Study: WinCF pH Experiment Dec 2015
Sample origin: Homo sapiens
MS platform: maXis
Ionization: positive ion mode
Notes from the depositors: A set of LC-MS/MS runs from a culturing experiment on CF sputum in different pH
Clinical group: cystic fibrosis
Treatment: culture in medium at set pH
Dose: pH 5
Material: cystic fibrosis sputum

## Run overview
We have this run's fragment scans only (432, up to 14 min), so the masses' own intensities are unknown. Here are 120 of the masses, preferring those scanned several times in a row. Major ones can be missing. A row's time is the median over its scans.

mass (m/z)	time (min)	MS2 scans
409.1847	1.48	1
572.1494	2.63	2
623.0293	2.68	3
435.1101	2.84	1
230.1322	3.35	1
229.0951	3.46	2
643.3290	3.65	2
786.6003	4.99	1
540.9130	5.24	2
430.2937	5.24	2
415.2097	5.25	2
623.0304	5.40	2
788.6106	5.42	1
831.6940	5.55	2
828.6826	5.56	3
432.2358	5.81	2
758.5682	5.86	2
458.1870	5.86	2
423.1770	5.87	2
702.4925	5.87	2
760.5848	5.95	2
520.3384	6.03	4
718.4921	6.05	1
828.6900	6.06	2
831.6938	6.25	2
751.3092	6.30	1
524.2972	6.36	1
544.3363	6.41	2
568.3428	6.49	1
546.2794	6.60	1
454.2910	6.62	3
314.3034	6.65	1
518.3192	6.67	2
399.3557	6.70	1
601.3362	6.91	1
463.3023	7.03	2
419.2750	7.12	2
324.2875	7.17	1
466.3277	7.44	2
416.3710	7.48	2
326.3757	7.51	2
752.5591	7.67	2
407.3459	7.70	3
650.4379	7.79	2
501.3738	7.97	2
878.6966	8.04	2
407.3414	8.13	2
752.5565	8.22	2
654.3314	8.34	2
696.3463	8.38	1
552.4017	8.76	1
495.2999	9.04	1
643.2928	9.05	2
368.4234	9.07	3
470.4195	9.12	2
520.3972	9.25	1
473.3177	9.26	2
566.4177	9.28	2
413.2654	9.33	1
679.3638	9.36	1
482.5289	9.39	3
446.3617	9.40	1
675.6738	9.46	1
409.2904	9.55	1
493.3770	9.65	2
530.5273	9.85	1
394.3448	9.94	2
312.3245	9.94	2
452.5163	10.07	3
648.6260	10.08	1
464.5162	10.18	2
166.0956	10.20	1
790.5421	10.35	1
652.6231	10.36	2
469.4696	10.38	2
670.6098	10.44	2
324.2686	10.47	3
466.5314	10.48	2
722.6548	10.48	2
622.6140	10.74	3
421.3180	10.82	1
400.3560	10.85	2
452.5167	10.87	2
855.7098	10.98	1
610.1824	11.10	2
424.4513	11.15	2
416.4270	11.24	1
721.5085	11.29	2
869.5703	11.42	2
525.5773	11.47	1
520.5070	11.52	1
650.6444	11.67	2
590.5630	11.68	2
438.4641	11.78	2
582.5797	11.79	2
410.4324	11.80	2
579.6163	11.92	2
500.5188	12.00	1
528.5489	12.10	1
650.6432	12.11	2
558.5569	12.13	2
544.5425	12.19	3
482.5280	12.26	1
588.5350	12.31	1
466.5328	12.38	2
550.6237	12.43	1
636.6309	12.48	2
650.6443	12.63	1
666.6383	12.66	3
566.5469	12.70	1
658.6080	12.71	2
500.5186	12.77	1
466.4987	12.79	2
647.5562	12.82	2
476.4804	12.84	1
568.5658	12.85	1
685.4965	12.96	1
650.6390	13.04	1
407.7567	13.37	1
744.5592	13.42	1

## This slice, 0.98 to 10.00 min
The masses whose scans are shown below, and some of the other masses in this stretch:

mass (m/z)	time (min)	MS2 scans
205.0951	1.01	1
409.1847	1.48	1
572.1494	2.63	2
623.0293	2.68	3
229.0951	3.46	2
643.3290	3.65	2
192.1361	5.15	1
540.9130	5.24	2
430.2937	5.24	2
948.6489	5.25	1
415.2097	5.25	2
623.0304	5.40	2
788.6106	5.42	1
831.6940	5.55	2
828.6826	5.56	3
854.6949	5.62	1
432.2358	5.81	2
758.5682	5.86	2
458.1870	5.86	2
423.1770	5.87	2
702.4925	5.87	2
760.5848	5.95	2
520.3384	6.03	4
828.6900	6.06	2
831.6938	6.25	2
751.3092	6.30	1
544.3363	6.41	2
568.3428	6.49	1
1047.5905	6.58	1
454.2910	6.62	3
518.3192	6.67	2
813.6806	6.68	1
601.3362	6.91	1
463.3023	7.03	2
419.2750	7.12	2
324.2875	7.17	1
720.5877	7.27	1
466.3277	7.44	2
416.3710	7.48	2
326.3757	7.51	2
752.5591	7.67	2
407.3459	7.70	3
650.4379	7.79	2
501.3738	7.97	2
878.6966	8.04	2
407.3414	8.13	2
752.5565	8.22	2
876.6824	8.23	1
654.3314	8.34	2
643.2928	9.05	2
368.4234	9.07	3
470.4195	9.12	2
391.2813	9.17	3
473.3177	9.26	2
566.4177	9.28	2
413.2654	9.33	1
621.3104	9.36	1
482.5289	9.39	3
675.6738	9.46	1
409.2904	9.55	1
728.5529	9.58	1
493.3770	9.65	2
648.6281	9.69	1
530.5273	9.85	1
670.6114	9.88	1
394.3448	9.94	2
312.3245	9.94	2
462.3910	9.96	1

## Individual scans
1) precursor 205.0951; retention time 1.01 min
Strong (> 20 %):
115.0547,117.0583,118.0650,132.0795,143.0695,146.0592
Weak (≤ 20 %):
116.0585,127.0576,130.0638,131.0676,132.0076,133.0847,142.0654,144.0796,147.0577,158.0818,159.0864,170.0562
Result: Likely formula C11H12N2O2 ([M+H]+, ion C11H13N2O2+).
Peak assignments: 115.0547 C9H7+ (loss of C2H6N2O2); 118.0650 C8H8N+ (loss of C3H5NO2); 130.0638 C9H8N+ (loss of C2H5NO2); 132.0795 C9H10N+ (loss of C2H3NO2); 142.0654 C10H8N+ (loss of CH5NO2); 144.0796 C10H10N+ (loss of CH3NO2); 146.0592 C9H8NO+ (loss of C2H5NO)

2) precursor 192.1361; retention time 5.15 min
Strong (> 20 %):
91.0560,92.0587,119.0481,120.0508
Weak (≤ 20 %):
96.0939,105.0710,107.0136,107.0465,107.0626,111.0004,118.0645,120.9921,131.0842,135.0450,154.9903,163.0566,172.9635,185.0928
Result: Likely formula C12H17NO ([M+H]+, ion C12H18NO+). Much of the strong signal is not assigned to this ion.

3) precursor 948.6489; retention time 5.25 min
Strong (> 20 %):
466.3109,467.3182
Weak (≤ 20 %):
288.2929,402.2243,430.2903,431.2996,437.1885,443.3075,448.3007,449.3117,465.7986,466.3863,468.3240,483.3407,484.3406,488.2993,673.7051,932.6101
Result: The ion is C52H90N3O12+. Another ion of the same compound would help confirm this.
Peak assignments: 430.2903 C21H40N3O6+; 431.2996 C23H43O7+; 443.3075 C23H43N2O6+; 467.3182 C23H47O9+; 483.3407 C26H47N2O6+; 484.3406 C30H46NO4+; 488.2993 C28H42NO6+

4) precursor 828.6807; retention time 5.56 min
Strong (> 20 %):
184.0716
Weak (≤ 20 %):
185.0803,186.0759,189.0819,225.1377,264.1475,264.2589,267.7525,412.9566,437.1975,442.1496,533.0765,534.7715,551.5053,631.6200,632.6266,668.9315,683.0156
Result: Level 3: PC O-40:2 | C48H94NO7P | [M+H]+.
Peak assignments: 185.0803 C9H13O4+; 551.5053 C35H67O4+

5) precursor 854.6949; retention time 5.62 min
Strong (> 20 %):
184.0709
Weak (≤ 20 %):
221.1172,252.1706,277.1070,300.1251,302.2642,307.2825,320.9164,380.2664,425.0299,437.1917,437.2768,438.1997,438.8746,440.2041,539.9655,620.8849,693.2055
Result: ether phosphatidylcholine; PC O-42:3; C50H96NO7P; [M+H]+.
Peak assignments: 221.1172 C13H17O3+; 252.1706 C11H27NO3P+

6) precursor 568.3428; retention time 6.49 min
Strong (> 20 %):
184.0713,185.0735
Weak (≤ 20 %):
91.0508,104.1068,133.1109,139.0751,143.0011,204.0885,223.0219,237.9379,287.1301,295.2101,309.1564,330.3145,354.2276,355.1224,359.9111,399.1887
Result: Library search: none. No confident formula. Low-mass fragments fit 104.1068 C5H14NO+. Possible markers: 104.1068 (choline).

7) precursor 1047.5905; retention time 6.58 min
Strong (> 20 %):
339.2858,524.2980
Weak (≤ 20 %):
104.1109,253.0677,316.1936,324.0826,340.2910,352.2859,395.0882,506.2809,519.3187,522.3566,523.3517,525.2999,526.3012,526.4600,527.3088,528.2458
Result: Best ion formula, uncertain: C48H93N2O18P2+. Another ion of the same compound would help confirm this.

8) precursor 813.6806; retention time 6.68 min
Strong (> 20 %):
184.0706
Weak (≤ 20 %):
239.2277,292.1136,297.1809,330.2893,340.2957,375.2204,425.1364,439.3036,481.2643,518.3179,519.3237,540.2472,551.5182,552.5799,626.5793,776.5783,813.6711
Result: Best ion formula, uncertain: C47H94N2O6P+.

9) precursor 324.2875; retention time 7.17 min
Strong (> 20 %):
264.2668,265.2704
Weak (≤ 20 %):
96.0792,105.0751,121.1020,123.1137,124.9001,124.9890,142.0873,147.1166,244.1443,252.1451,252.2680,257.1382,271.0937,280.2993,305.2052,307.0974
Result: The ion is C20H38NO2+. Likely class: Sphingolipids.
Peak assignments: 96.0792 C6H10N+; 147.1166 C11H15+; 252.2680 C17H34N+ (loss of C3H4O2); 264.2668 C18H34N+ (loss of C2H4O2); 280.2993 C19H38N+ (loss of CO2)

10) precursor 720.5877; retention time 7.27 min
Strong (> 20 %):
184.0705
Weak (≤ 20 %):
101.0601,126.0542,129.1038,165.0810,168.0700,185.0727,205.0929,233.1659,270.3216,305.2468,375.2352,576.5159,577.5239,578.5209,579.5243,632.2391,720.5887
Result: The ion is C40H83NO7P+.

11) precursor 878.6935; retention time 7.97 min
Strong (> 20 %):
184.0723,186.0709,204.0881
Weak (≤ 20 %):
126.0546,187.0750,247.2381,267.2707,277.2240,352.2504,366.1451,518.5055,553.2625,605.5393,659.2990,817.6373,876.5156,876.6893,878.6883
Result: Likely formula C52H96NO7P ([M+H]+, ion C52H97NO7P+). Likely class: Glycerophospholipids.
Peak assignments: 126.0546 C6H8NO2+; 878.6883 C52H97NO7P+ (precursor)

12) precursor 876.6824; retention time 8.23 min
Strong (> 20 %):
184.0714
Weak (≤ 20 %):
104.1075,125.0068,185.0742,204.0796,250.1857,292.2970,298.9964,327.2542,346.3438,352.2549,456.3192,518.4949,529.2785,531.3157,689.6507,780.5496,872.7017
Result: Lipid: PC O-44:6 (C52H94NO7P, [M+H]+).
Peak assignments: 104.1075 C5H14NO+; 204.0796 C15H10N+; 292.2970 C20H38N+; 346.3438 C24H44N+; 689.6507 C42H90O4P+

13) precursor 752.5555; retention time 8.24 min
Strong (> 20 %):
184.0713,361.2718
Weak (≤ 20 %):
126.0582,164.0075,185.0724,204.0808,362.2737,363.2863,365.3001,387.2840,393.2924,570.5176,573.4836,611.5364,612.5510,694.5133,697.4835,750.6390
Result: Best ion formula, uncertain: C43H79NO7P+. Likely class: Glycerophospholipids.
Peak assignments: 204.0808 C15H10N+; 361.2718 C23H37O3+; 363.2863 C23H39O3+; 573.4836 C37H65O4+; 611.5364 C41H71O3+; 694.5133 C40H73NO6P+ (loss of C3H6O)

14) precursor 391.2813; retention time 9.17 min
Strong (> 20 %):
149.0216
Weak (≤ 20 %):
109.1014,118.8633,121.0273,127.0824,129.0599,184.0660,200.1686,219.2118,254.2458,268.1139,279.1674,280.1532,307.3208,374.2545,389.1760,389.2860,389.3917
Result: Likely formula C24H38O4 ([M+H]+, ion C24H39O4+). Much of the strong signal is not assigned to this ion.

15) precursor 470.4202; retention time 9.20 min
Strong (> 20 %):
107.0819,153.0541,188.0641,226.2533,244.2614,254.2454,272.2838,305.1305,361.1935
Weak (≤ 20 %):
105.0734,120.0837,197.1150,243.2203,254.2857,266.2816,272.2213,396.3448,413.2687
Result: Best ion formula, uncertain: C28H56NO4+. This scan alone may not settle the call.

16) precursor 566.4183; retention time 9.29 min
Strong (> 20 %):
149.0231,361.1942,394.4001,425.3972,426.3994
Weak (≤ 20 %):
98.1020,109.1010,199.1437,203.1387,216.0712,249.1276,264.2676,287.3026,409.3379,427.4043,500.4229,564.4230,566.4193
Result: Tentatively the lipid PE O-24:0 (C29H60NO7P, [M+H]+). This scan alone may not settle the call.
Peak assignments: 109.1010 C8H13+; 149.0231 C8H5O3+; 264.2676 C18H34N+; 394.4001 C26H52NO+; 425.3972 C27H53O3+; 566.4193 C29H61NO7P+ (precursor)

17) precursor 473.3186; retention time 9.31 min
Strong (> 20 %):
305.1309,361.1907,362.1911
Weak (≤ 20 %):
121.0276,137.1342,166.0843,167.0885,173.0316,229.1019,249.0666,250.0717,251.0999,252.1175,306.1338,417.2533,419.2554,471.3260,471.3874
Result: Likely formula C29H45O3P ([M+H]+, ion C29H46O3P+). Likely class: Benzene and substituted derivatives.
Ranked candidates for C29H45O3P [M+H]+: CC(C)(C)c1ccc(OP(C)(=O)Oc2ccc(C(C)(C)C)cc2C(C)(C)C)c(C(C)(C)C)c1: 25%; bis(2,4-ditert-butylphenyl) methyl phosphite, COP(Oc1ccc(C(C)(C)C)cc1C(C)(C)C)Oc1ccc(C(C)(C)C)cc1C(C)(C)C: 14%; Cc1cc(C(C)(C)C)c(OP(O)Oc2ccc(C(C)(C)C)cc2C(C)(C)C)c(C(C)(C)C)c1: 11%; something else: 50%
Peak assignments: 229.1019 C18H13+; 249.0666 C13H14O3P+; 305.1309 C17H22O3P+; 361.1907 C21H30O3P+; 417.2533 C25H38O3P+ (loss of C4H8)

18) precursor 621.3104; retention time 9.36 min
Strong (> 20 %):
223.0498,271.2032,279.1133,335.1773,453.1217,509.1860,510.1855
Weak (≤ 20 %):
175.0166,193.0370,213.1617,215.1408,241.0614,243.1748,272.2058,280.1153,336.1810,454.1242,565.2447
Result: Likely formula C33H50O7P2 ([M+H]+, ion C33H51O7P2+).
Ranked candidates for C33H50O7P2 [M+H]+: CC(C)(C)c1ccc(OP2OCC3(CO2)COP(=O)(Oc2ccc(C(C)(C)C)cc2C(C)(C)C)OC3)c(C(C)(C)C)c1: 45%; something else: 55%
Peak assignments: 193.0370 C3H15O5P2+; 213.1617 C16H21+; 215.1408 C15H19O+; 241.0614 C11H14O4P+; 243.1748 C17H23O+; 271.2032 C19H27O+; 279.1133 C15H20O3P+; 453.1217 C21H27O7P2+; 509.1860 C25H35O7P2+; 565.2447 C29H43O7P2+ (loss of C4H8)

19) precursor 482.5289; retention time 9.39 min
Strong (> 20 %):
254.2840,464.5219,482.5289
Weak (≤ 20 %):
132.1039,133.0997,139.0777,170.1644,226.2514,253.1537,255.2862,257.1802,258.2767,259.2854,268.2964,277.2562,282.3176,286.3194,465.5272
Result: Best ion formula, uncertain: C32H68NO+. This scan alone may not settle the call.

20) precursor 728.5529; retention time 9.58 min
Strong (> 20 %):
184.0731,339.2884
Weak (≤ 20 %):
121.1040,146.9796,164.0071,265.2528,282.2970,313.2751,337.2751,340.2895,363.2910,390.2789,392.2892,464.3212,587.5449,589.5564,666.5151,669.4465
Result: Best ion formula, uncertain: C41H79NO7P+. Likely class: Glycerophospholipids.
Peak assignments: 265.2528 C18H33O+; 339.2884 C21H39O3+; 390.2789 C27H36NO+; 392.2892 C20H43NO4P+; 589.5564 C39H73O3+; 666.5151 C39H73NO5P+ (loss of C2H6O2)

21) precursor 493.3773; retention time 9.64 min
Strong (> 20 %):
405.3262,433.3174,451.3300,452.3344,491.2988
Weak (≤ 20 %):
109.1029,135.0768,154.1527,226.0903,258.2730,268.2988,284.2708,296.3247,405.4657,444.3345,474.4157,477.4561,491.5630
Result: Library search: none. Candidate ion formulas, none certain: C32H49N2O2+, score 0.12. Precursor loses C3H6 to 451.3300.

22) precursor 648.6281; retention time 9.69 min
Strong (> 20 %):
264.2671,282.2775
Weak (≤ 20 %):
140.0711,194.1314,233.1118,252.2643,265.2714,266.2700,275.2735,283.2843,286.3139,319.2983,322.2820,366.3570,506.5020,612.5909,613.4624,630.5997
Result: Cer 18:1;O2/24:1, C42H81NO3, [M+H]+; ceramide by its class-specific fragments.
Peak assignments: 140.0711 C7H10NO2+; 264.2671 C18H34N+; 275.2735 C20H35+; 282.2775 C18H36NO+; 319.2983 C22H39O+

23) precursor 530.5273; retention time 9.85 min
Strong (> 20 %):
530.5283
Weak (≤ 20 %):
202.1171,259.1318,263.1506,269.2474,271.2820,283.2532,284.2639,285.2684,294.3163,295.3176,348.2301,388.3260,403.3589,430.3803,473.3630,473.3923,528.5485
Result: Best ion formula, uncertain: C36H68NO+. This scan alone may not settle the call.

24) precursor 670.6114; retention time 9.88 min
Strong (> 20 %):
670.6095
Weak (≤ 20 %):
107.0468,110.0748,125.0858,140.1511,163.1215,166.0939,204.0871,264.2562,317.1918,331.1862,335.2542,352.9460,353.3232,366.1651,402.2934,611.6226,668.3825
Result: Best ion formula, uncertain: C42H81NNaO3+. Another ion of the same compound would help confirm this.

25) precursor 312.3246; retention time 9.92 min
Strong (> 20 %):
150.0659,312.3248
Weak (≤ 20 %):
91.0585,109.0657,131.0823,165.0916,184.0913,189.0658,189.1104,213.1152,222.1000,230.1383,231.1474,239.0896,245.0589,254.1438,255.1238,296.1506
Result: Best ion formula, uncertain: C20H42NO+. This scan alone may not settle the call. Much of the strong signal is not assigned to this ion.

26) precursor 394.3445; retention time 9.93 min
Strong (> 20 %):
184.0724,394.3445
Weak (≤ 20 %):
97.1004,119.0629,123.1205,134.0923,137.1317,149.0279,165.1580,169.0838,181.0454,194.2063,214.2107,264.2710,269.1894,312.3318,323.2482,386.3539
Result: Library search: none. No confident formula. Low-mass fragments fit 137.1317 C10H17+, 97.1004 C7H13+.

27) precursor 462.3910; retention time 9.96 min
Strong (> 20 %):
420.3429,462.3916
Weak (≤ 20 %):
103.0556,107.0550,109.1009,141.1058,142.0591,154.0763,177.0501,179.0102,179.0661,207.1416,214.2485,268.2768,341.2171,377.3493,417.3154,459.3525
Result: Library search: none. No confident formula. Precursor loses C3H6 to 420.3429. Low-mass fragments fit 109.1009 C8H13+.

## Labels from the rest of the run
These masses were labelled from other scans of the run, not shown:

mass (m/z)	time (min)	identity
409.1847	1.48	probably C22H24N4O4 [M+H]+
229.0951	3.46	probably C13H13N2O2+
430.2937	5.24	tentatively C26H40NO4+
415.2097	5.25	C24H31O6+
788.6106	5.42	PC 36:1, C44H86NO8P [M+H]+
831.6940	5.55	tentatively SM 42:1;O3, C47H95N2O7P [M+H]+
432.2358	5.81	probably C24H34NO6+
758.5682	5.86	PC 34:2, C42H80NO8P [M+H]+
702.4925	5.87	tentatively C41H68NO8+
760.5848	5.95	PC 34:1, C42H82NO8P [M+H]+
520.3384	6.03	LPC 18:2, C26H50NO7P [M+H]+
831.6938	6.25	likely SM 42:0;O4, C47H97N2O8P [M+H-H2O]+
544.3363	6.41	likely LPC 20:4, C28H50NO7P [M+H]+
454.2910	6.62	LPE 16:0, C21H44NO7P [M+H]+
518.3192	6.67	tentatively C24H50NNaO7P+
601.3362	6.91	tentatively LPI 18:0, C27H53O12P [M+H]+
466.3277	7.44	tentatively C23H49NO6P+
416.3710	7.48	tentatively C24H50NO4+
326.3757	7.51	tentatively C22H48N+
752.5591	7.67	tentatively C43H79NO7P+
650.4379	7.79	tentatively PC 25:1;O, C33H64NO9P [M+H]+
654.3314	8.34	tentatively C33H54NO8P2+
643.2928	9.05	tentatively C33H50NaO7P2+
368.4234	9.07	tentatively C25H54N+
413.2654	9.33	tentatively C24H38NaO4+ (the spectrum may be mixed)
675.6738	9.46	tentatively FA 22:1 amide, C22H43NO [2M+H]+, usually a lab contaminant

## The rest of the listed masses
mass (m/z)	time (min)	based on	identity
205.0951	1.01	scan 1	probably C11H12N2O2 [M+H]+
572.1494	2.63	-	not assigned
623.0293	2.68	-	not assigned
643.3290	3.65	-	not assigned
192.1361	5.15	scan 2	probably C12H17NO [M+H]+ (the spectrum may be mixed)
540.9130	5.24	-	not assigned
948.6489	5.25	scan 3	probably C52H90N3O12+
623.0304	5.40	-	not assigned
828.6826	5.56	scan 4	PC O-40:2, C48H94NO7P [M+H]+
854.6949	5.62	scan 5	PC O-42:3, C50H96NO7P [M+H]+
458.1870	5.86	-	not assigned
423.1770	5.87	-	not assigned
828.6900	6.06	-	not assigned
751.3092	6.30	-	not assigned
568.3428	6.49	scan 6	not assigned
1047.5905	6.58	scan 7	tentatively C48H93N2O18P2+
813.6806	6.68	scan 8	tentatively C47H94N2O6P+
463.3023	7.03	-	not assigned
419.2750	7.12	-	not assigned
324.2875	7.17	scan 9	C20H38NO2+
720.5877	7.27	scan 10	probably C40H83NO7P+
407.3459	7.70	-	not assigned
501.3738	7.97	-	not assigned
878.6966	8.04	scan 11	probably C52H96NO7P [M+H]+
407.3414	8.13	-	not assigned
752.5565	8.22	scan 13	tentatively C43H79NO7P+
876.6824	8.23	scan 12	PC O-44:6, C52H94NO7P [M+H]+
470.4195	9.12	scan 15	tentatively C28H56NO4+
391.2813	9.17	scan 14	probably C24H38O4 [M+H]+ (the spectrum may be mixed)
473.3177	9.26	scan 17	probably C29H45O3P [M+H]+
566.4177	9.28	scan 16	tentatively PE O-24:0, C29H60NO7P [M+H]+
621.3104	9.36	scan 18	probably C33H50O7P2 [M+H]+
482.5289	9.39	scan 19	tentatively C32H68NO+
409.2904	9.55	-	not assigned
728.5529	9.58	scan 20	tentatively C41H79NO7P+
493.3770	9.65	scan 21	not assigned
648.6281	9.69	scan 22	Cer 18:1;O2/24:1, C42H81NO3 [M+H]+
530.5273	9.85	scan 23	tentatively C36H68NO+
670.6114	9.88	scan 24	tentatively C42H81NNaO3+
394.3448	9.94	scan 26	not assigned
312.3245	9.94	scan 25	tentatively C20H42NO+ (the spectrum may be mixed)
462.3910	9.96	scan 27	not assigned